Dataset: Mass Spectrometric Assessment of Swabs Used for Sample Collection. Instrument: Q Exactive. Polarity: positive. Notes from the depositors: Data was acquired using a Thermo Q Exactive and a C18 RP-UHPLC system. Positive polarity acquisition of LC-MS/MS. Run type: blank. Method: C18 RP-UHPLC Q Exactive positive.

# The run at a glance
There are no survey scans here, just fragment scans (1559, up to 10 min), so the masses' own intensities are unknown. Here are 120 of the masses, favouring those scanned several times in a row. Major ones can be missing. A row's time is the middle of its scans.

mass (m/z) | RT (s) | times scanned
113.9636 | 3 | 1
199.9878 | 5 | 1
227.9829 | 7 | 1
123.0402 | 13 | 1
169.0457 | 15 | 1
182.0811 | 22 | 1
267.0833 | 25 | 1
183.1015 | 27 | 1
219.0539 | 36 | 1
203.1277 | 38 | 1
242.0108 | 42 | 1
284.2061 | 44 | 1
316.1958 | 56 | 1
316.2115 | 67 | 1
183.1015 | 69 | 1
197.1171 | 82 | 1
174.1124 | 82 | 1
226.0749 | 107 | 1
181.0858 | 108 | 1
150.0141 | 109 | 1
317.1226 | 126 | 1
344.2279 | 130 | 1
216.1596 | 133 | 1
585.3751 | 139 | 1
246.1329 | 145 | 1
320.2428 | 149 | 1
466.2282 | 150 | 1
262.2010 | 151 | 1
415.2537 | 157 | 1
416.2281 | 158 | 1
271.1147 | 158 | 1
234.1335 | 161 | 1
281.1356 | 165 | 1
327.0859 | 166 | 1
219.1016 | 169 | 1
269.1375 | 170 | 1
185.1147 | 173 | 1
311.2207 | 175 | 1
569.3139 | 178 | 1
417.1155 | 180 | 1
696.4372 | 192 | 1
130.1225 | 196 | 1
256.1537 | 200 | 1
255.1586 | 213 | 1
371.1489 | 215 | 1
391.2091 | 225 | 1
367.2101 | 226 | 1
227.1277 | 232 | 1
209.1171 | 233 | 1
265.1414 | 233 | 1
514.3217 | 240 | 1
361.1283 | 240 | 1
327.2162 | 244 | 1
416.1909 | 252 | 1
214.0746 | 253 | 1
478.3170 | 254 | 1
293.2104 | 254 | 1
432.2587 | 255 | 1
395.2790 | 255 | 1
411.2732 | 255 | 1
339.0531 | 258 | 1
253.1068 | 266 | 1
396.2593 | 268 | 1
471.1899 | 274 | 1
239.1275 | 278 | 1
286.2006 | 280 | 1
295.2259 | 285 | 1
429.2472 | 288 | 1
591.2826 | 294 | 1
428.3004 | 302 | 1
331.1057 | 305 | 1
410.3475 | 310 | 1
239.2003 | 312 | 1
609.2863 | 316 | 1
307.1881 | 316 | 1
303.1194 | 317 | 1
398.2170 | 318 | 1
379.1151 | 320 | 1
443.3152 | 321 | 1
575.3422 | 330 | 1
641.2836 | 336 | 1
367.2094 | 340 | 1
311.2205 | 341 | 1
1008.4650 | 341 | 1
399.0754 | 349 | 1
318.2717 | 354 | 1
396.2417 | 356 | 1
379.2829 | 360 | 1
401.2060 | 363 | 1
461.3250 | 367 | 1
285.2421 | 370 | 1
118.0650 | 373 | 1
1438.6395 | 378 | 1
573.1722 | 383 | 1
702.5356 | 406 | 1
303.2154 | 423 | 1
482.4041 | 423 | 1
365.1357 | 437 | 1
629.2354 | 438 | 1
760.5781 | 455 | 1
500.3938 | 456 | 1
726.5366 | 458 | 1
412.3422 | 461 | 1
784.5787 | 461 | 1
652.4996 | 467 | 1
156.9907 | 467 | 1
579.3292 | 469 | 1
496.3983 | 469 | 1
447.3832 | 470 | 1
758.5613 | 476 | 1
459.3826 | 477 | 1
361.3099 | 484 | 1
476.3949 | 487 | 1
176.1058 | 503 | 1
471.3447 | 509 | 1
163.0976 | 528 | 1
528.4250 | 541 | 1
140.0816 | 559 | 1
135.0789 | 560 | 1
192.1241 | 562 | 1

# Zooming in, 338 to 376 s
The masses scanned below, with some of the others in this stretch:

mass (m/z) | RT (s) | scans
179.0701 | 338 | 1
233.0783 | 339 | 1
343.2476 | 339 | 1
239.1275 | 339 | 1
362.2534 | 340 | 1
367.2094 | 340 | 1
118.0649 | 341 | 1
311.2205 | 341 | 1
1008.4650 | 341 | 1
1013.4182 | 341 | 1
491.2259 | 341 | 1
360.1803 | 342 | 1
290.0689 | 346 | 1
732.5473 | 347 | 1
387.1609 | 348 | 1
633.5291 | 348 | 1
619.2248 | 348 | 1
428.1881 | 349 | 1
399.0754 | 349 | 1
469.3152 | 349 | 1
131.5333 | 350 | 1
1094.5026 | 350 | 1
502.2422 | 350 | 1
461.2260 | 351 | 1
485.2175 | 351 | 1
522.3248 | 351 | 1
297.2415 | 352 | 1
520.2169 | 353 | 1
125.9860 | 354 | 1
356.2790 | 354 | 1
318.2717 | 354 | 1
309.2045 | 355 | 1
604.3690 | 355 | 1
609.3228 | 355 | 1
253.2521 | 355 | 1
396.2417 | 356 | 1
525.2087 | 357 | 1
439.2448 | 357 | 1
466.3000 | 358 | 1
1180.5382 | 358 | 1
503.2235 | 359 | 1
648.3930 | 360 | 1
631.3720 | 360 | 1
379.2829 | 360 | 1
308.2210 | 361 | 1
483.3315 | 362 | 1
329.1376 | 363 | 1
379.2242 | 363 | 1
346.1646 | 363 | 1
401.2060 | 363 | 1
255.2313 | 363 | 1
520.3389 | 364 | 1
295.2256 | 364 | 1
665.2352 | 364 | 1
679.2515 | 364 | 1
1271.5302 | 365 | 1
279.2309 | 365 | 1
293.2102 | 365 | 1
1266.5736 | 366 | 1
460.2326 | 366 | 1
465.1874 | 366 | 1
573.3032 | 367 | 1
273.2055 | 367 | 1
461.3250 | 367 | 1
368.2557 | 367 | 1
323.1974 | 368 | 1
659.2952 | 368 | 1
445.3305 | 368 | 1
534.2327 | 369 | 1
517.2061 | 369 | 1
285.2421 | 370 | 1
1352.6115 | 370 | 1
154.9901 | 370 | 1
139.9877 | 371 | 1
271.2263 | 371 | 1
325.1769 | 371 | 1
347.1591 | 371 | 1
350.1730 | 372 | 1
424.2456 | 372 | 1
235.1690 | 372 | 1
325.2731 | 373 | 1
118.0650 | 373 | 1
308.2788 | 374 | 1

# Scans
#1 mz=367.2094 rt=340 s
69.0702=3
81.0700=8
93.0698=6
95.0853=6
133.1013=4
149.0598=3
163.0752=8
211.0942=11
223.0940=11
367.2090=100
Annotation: C18H32NaO6+; most likely C18H32O6 as [M+Na]+. No structure assigned. A better scan would help confirm this. (p = 0.85).
Peak assignments:
69.0702: C5H9+
81.0700: C6H9+
93.0698: C7H9+
95.0853: C7H11+
133.1013: C10H13+
149.0598: C9H9O2+
163.0752: C10H11O2+
211.0942: C9H16NaO4+
223.0940: C10H16NaO4+
367.2090: C18H32NaO6+ (precursor)

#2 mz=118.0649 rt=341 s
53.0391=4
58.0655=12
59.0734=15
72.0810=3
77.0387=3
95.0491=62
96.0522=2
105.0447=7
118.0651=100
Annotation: Ion formula probably C8H8N+.

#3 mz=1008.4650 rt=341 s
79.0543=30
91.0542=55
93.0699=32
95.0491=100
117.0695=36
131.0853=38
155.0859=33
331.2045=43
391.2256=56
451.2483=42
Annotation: Small ions: 155.0859 C12H11+, 131.0853 C10H11+, 117.0695 C9H9+, 95.0491 C6H7O+, 93.0699 C7H9+, 91.0542 C7H7+, 79.0543 C6H7+. Formula: undetermined. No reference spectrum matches.

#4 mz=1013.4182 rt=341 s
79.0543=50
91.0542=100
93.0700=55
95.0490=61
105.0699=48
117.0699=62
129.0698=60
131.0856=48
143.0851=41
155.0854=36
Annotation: Small ions: 155.0854 C12H11+, 143.0851 C11H11+, 131.0856 C10H11+, 129.0698 C10H9+, 117.0699 C9H9+, 105.0699 C8H9+, 93.0700 C7H9+, 91.0542 C7H7+, 79.0543 C6H7+. Formula: undetermined. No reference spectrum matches.

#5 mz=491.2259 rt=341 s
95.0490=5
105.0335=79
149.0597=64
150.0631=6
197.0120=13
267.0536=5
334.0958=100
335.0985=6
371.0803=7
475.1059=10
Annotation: C24H36NaO9+; most likely C24H36O9 as [M+Na]+. No structure assigned. A better scan would help confirm this. (p = 0.83).
Peak assignments:
95.0490: C6H7O+
105.0335: C7H5O+
149.0597: C9H9O2+

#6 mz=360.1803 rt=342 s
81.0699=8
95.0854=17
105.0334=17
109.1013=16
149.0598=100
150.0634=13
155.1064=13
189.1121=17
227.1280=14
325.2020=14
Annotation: Ion formula probably C20H26NO5+. (p = 0.53).
Candidates for C20H22O5 [M+NH4]+, with the chance of each:
Di(propylene glycol) dibenzoate, CC(COCC(C)OC(=O)c1ccccc1)OC(=O)c1ccccc1, p=0.07
3-(3-benzoyloxypropoxy)propyl benzoate, O=C(OCCCOCCCOC(=O)c1ccccc1)c1ccccc1, p=0.03
other, p=0.90
Peak assignments:
81.0699: C6H9+
95.0854: C7H11+
105.0334: C7H5O+
109.1013: C8H13+
149.0598: C9H9O2+
155.1064: C9H15O2+
189.1121: C9H17O4+
227.1280: C12H19O4+

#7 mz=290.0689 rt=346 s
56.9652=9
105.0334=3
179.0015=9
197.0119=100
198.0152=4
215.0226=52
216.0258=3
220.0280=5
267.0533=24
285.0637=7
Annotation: Probably not a sample metabolite as such: calcium adduct ion, CaC13H16NO4+. (p = 0.84)

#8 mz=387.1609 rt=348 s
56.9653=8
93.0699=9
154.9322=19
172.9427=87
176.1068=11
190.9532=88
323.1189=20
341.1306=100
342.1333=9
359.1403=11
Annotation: Small ions: 93.0699 C7H9+. Formula: undetermined. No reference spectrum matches.

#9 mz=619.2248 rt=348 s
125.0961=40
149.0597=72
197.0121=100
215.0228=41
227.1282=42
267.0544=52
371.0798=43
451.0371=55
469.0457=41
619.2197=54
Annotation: Small ions: 125.0961 C8H13O+. Formula: undetermined. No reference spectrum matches.

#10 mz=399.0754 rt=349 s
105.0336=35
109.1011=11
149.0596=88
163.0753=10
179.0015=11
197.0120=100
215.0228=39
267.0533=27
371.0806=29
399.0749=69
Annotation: Losses from the precursor: CO to 371.0806. Small ions: 109.1011 C8H13+. Tentative formulas, best first: C18H15N4O5S+, score 0.30. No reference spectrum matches.

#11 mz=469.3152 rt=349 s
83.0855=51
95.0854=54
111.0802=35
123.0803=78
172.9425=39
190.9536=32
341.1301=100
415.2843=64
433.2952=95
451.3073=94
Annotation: Losses from the precursor: 2 H2O to 433.2952, 3 H2O to 415.2843. Small ions: 123.0803 C8H11O+, 95.0854 C7H11+, 83.0855 C6H11+. Formula: undetermined. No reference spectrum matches.

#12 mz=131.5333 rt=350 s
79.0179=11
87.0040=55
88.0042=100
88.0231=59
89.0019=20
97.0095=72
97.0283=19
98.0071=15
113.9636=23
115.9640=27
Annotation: Formula: undetermined. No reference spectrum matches.

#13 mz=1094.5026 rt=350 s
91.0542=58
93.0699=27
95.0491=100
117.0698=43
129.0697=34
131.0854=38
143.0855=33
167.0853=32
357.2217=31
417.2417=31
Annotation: Small ions: 143.0855 C11H11+, 131.0854 C10H11+, 129.0697 C10H9+, 117.0698 C9H9+, 95.0491 C6H7O+, 93.0699 C7H9+, 91.0542 C7H7+. Formula: undetermined. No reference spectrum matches.

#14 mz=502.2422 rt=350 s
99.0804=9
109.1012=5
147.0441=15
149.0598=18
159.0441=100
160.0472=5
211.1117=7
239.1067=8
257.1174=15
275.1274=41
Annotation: Ion formula probably C27H36NO8+. This ion alone may not settle the call. (p = 0.54).
Peak assignments:
99.0804: C6H11O+
109.1012: C8H13+
147.0441: C9H7O2+
149.0598: C9H9O2+
159.0441: C10H7O2+
211.1117: C15H15O+
239.1067: C16H15O2+
257.1174: C16H17O3+
275.1274: C16H19O4+

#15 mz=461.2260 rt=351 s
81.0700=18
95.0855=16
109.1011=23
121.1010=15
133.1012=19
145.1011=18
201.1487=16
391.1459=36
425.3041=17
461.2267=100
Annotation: Ion formula probably C20H39NaO8P+. This ion alone may not settle the call. (p = 0.65).
Peak assignments:
81.0700: C6H9+
95.0855: C7H11+
109.1011: C8H13+
121.1010: C9H13+
133.1012: C10H13+
145.1011: C11H13+
201.1487: C11H21O3+
461.2267: C20H39NaO8P+ (precursor)

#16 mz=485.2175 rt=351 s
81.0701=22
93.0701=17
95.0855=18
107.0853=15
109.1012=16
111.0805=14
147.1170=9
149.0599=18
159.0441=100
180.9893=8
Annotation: Ion formula probably C27H33O8+. A better scan would help confirm this. (p = 0.78).
Candidates for C27H32O8 [M+H]+, with the chance of each:
O=C(CCCCCCCC(=O)OCCOC(=O)c1ccccc1)OCCOC(=O)c1ccccc1 (in silico), p=0.12
bis(2-benzoyloxyethyl) 2-propylhexanedioate, CCCC(CCCC(=O)OCCOC(=O)c1ccccc1)C(=O)OCCOC(=O)c1ccccc1, p=0.05
other, p=0.83
Peak assignments:
81.0701: C6H9+
93.0701: C7H9+
95.0855: C7H11+
107.0853: C8H11+
109.1012: C8H13+
111.0805: C7H11O+
147.1170: C11H15+
149.0599: C9H9O2+
159.0441: C10H7O2+

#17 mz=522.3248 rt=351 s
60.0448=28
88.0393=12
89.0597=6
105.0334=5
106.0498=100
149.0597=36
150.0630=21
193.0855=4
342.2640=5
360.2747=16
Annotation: Small ions: 106.0498 C3H8NO3+, 89.0597 C4H9O2+, 88.0393 C3H6NO2+, 60.0448 C2H6NO+. Formula: undetermined. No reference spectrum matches.

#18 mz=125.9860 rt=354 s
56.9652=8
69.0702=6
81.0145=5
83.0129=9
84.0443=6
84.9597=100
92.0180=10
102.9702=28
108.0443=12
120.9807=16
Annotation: Probably not a sample metabolite as such: calcium adduct ion, CaC3H4NO2+. (p = 0.65)

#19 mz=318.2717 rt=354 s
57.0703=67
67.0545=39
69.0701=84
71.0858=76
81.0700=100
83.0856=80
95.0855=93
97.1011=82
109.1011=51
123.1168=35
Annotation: Small ions: 109.1011 C8H13+, 97.1011 C7H13+, 95.0855 C7H11+, 83.0856 C6H11+, 81.0700 C6H9+, 71.0858 C5H11+, 69.0701 C5H9+, 67.0545 C5H7+, 57.0703 C4H9+. Formula: undetermined. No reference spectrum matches.

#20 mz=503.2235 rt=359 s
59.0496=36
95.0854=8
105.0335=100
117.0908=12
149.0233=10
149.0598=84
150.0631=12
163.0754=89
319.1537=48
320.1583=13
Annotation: Small ions: 95.0854 C7H11+, 59.0496 C3H7O+. Tentative formulas, best first: C22H35N2O11+, score 0.34. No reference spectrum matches.

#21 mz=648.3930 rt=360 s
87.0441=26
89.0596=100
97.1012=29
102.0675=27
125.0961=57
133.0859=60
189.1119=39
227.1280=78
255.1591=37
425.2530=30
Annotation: Small ions: 133.0859 C6H13O3+, 125.0961 C8H13O+, 97.1012 C7H13+, 89.0596 C4H9O2+, 87.0441 C4H7O2+. Tentative formulas, best first: C32H58NO12+, score 0.19. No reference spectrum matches.

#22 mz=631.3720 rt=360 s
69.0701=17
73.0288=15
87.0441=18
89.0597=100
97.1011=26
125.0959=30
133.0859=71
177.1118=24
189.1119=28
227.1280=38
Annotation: Small ions: 133.0859 C6H13O3+, 97.1011 C7H13+, 89.0597 C4H9O2+, 87.0441 C4H7O2+, 73.0288 C3H5O2+, 69.0701 C5H9+. Formula: undetermined. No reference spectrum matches.

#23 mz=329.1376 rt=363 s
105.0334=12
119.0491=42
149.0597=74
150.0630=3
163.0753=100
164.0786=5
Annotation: Tentatively 2-(2-benzoyloxyethoxy)ethyl 4-methylbenzoate, Cc1ccc(C(=O)OCCOCCOC(=O)c2ccccc2)cc1 (C19H20O5, [M+H]+). (p = 0.62). Likely class: Benzene and substituted derivatives.
Candidates for C19H20O5 [M+H]+, with the chance of each:
2-(2-benzoyloxyethoxy)ethyl 4-methylbenzoate, Cc1ccc(C(=O)OCCOCCOC(=O)c2ccccc2)cc1, p=0.62
other, p=0.38
Peak assignments:
105.0334: C7H5O+
119.0491: C8H7O+
149.0597: C9H9O2+
163.0753: C10H11O2+

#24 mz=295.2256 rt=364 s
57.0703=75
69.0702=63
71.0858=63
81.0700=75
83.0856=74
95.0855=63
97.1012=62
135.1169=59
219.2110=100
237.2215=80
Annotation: C18H31O3+; most likely C18H30O3 as [M+H]+. No structure assigned. A better scan would help confirm this. (p = 0.71).
Peak assignments:
57.0703: C4H9+
69.0702: C5H9+
71.0858: C5H11+
81.0700: C6H9+
83.0856: C6H11+
95.0855: C7H11+
97.1012: C7H13+
135.1169: C10H15+
219.2110: C16H27+ (loss of C2H4O3)
237.2215: C16H29O+ (loss of C2H2O2)

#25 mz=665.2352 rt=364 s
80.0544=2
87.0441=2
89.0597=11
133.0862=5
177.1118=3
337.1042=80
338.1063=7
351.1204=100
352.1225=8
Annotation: Small ions: 133.0862 C6H13O3+, 89.0597 C4H9O2+. Tentative formulas, best first: C32H42O13P+, score 0.28; C37H38NaO10+, score 0.18. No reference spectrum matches.

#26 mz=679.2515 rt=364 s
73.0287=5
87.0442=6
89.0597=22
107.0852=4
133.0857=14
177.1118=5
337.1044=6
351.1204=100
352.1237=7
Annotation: Comes out with scan 23, and together they fit one molecule, C19H20O5, as [M+H]+ there and [2M+Na]+ here. The ion is then C38H40NaO10+.
Peak assignments:
73.0287: C3H5O2+
87.0442: C4H7O2+
337.1044: C18H18NaO5+
351.1204: C19H20NaO5+

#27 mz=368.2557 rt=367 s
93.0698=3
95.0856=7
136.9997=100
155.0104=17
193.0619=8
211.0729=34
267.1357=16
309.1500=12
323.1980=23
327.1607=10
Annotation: Ion formula probably C17H39NO5P+. (p = 0.51).
Peak assignments:
95.0856: C7H11+
136.9997: C3H6O4P+
155.0104: C3H8O5P+
193.0619: C7H14O4P+
211.0729: C7H16O5P+
267.1357: C11H24O5P+
323.1980: C15H32O5P+ (loss of C2H7N)

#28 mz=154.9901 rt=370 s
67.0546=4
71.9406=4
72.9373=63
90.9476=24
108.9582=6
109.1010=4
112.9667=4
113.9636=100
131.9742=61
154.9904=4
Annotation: Reads as inorganic or metal-containing ion. (p = 0.80)

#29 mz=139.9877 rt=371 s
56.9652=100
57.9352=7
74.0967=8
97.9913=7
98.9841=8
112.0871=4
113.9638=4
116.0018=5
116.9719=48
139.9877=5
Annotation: Reads as inorganic or metal-containing ion. (p = 0.80)

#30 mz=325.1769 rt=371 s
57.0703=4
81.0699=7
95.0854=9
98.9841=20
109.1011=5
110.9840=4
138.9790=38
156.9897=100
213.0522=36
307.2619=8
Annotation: C14H30O6P+; most likely C14H29O6P as [M+H]+. No structure assigned. (p = 0.89). Likely class: Organic phosphonic acids and derivatives.
Peak assignments:
57.0703: C4H9+
81.0699: C6H9+
95.0854: C7H11+
98.9841: H4O4P+
109.1011: C8H13+
138.9790: C2H4O5P+
156.9897: C2H6O6P+
213.0522: C6H14O6P+

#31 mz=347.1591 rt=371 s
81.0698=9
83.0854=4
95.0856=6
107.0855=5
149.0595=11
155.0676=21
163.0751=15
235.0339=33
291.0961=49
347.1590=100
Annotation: Comes out with scan 30, and together they fit one molecule, C14H29O6P, as [M+H]+ there and [M+Na]+ here. That would make the ion C14H29NaO6P+.
Candidates for C14H29O6P [M+Na]+, with the chance of each:
CCCCOC(=O)COP(=O)(OCCCC)OCCCC (in silico), p=0.13
other, p=0.87
Peak assignments:
81.0698: C6H9+
83.0854: C6H11+
95.0856: C7H11+
107.0855: C8H11+
149.0595: C9H9O2+
155.0676: C6H12NaO3+
163.0751: C10H11O2+
235.0339: C6H13NaO6P+
291.0961: C10H21NaO6P+ (loss of C4H8)
347.1590: C14H29NaO6P+ (precursor)

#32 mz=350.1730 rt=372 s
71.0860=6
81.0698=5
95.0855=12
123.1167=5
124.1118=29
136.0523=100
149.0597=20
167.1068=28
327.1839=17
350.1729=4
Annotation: Small ions: 124.1118 C8H14N+, 123.1167 C9H15+, 95.0855 C7H11+, 71.0860 C5H11+. Tentative formulas, best first: C22H24NO3+, score 0.13. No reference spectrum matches.

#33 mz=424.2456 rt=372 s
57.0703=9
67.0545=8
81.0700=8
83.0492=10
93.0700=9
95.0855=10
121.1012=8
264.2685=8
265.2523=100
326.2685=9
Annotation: Tentative formulas, best first: C19H39NO7P+, score 0.65. The first would be C19H38NO7P as [M+H]+. Assuming C19H39NO7P+: fragment formulas: 326.2685 C19H36NO3+, 265.2523 C18H33O+, 264.2685 C18H34N+, 121.1012 C9H13+, 95.0855 C7H11+, 93.0700 C7H9+, 83.0492 C5H7O+, 81.0700 C6H9+, 67.0545 C5H7+, 57.0703 C4H9+. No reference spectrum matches.

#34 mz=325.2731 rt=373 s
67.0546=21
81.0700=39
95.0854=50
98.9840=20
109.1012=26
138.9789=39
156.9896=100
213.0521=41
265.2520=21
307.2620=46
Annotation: C20H37O3+; most likely C20H36O3 as [M+H]+. No structure assigned. (p = 0.75).
Peak assignments:
67.0546: C5H7+
81.0700: C6H9+
95.0854: C7H11+
109.1012: C8H13+
265.2520: C18H33O+ (loss of C2H4O2)
307.2620: C20H35O2+ (loss of H2O)

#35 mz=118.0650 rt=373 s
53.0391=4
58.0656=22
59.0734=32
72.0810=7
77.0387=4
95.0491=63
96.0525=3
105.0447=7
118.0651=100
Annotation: Composition C8H8N+; not identified further.

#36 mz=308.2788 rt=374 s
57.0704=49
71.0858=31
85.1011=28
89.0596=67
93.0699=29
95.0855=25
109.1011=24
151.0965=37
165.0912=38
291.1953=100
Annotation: C16H38NO4+; most likely C16H34O4 as [M+NH4]+. No structure assigned. (p = 0.93). Likely class: Organooxygen compounds.
Candidates for C16H34O4 [M+NH4]+, with the chance of each:
2-[2-(2-decoxyethoxy)ethoxy]ethanol, CCCCCCCCCCOCCOCCOCCO, p=0.38
2-[2-[2-(7-methylnonoxy)ethoxy]ethoxy]ethanol, CCC(C)CCCCCCOCCOCCOCCO, p=0.04
2-[2-[2-(8-methylnonoxy)ethoxy]ethoxy]ethanol, CC(C)CCCCCCCOCCOCCOCCO, p=0.04
other, p=0.54
Peak assignments:
57.0704: C4H9+
71.0858: C5H11+
85.1011: C6H13+
93.0699: C7H9+
95.0855: C7H11+
109.1011: C8H13+
151.0965: C6H15O4+

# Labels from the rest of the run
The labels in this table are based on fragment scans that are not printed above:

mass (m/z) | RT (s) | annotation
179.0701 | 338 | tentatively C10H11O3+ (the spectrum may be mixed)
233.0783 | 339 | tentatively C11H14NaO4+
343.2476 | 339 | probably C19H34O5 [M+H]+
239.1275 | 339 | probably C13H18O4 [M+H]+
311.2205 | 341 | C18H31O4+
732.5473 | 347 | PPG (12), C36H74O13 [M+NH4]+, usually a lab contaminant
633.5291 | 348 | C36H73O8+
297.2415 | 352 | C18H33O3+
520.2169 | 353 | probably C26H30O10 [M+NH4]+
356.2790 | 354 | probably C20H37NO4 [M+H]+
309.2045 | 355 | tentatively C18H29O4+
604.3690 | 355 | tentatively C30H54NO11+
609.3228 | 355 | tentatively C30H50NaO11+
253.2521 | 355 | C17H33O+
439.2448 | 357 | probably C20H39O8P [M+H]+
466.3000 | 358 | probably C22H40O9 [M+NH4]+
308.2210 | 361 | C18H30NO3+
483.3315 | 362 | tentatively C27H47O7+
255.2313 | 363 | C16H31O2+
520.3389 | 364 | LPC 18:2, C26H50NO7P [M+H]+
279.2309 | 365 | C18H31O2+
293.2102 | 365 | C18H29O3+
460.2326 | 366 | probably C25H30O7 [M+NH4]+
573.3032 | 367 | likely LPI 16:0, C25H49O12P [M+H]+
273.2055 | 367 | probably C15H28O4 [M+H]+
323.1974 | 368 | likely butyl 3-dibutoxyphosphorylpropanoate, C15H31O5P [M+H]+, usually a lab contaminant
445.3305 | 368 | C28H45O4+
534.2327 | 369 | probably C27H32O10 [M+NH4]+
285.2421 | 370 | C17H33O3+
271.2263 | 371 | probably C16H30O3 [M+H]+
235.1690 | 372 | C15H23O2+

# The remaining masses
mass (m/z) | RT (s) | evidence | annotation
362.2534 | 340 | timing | probably [M+NH4]+ of the molecule that gives 367.2094 (C18H32O6)
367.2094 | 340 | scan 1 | probably C18H32O6 [M+Na]+
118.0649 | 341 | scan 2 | tentatively C8H8N+
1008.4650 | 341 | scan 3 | no label
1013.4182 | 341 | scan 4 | no label
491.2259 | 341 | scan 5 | probably C24H36O9 [M+Na]+
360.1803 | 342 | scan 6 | tentatively C20H26NO5+
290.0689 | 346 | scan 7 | probably a calcium adduct ion
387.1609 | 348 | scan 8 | no label
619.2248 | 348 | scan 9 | no label
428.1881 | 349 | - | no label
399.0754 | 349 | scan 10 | no label
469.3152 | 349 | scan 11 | no label
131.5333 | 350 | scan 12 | no label
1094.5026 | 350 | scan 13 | no label
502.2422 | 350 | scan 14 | tentatively C27H36NO8+
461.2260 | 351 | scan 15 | tentatively C20H39NaO8P+
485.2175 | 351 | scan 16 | tentatively C27H33O8+
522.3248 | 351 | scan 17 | no label
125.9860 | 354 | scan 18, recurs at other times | probably a calcium adduct ion (perhaps background, or a peak's tail)
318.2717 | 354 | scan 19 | no label
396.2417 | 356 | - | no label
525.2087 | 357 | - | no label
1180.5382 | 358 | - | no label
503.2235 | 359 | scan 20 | no label
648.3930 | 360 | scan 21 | no label
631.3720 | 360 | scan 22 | no label
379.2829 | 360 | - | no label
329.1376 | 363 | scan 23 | tentatively 2-(2-benzoyloxyethoxy)ethyl 4-methylbenzoate, C19H20O5 [M+H]+, usually a lab contaminant
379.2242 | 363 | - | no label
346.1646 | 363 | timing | probably [M+NH4]+ of the molecule that gives 329.1376 (tentatively 2-(2-benzoyloxyethoxy)ethyl 4-methylbenzoate), usually a lab contaminant
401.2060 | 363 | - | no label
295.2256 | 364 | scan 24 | probably C18H30O3 [M+H]+
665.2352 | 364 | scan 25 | no label
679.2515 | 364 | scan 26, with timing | probably [2M+Na]+ of the molecule that gives 329.1376 (tentatively 2-(2-benzoyloxyethoxy)ethyl 4-methylbenzoate), usually a lab contaminant
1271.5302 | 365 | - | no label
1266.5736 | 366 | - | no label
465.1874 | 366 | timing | probably [M+Na]+ of the molecule that gives 460.2326 (C25H30O7)
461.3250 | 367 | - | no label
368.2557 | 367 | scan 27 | tentatively C17H39NO5P+
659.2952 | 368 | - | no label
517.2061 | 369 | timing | probably [M+H]+ of the molecule that gives 534.2327 (C27H32O10)
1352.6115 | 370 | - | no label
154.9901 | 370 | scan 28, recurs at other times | probably an inorganic or metal-containing ion (perhaps background, or a peak's tail)
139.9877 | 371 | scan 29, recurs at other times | probably an inorganic or metal-containing ion (perhaps background, or a peak's tail)
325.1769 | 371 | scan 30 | probably C14H29O6P [M+H]+
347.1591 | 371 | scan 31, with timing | probably [M+Na]+ of the molecule that gives 325.1769 (C14H29O6P)
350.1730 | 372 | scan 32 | no label
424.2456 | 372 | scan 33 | no label
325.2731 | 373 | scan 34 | probably C20H36O3 [M+H]+
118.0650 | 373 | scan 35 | probably C8H8N+
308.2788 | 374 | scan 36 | probably C16H34O4 [M+NH4]+

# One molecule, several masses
- At 340 s, 2 masses probably come from one molecule, C18H32O6: 367.2094 [M+Na]+ and 362.2534 [M+NH4]+.
- At 363 s, 3 masses probably come from one molecule, tentatively 2-(2-benzoyloxyethoxy)ethyl 4-methylbenzoate (C19H20O5), usually a lab contaminant: 329.1376 [M+H]+, 346.1646 [M+NH4]+ and 679.2515 [2M+Na]+.
- At 366 s, 2 masses probably come from one molecule, C25H30O7: 460.2326 [M+NH4]+ and 465.1874 [M+Na]+.
- At 369 s, 2 masses probably come from one molecule, C27H32O10: 534.2327 [M+NH4]+ and 517.2061 [M+H]+.
- At 371 s, 2 masses probably come from one molecule, C14H29O6P: 325.1769 [M+H]+ and 347.1591 [M+Na]+.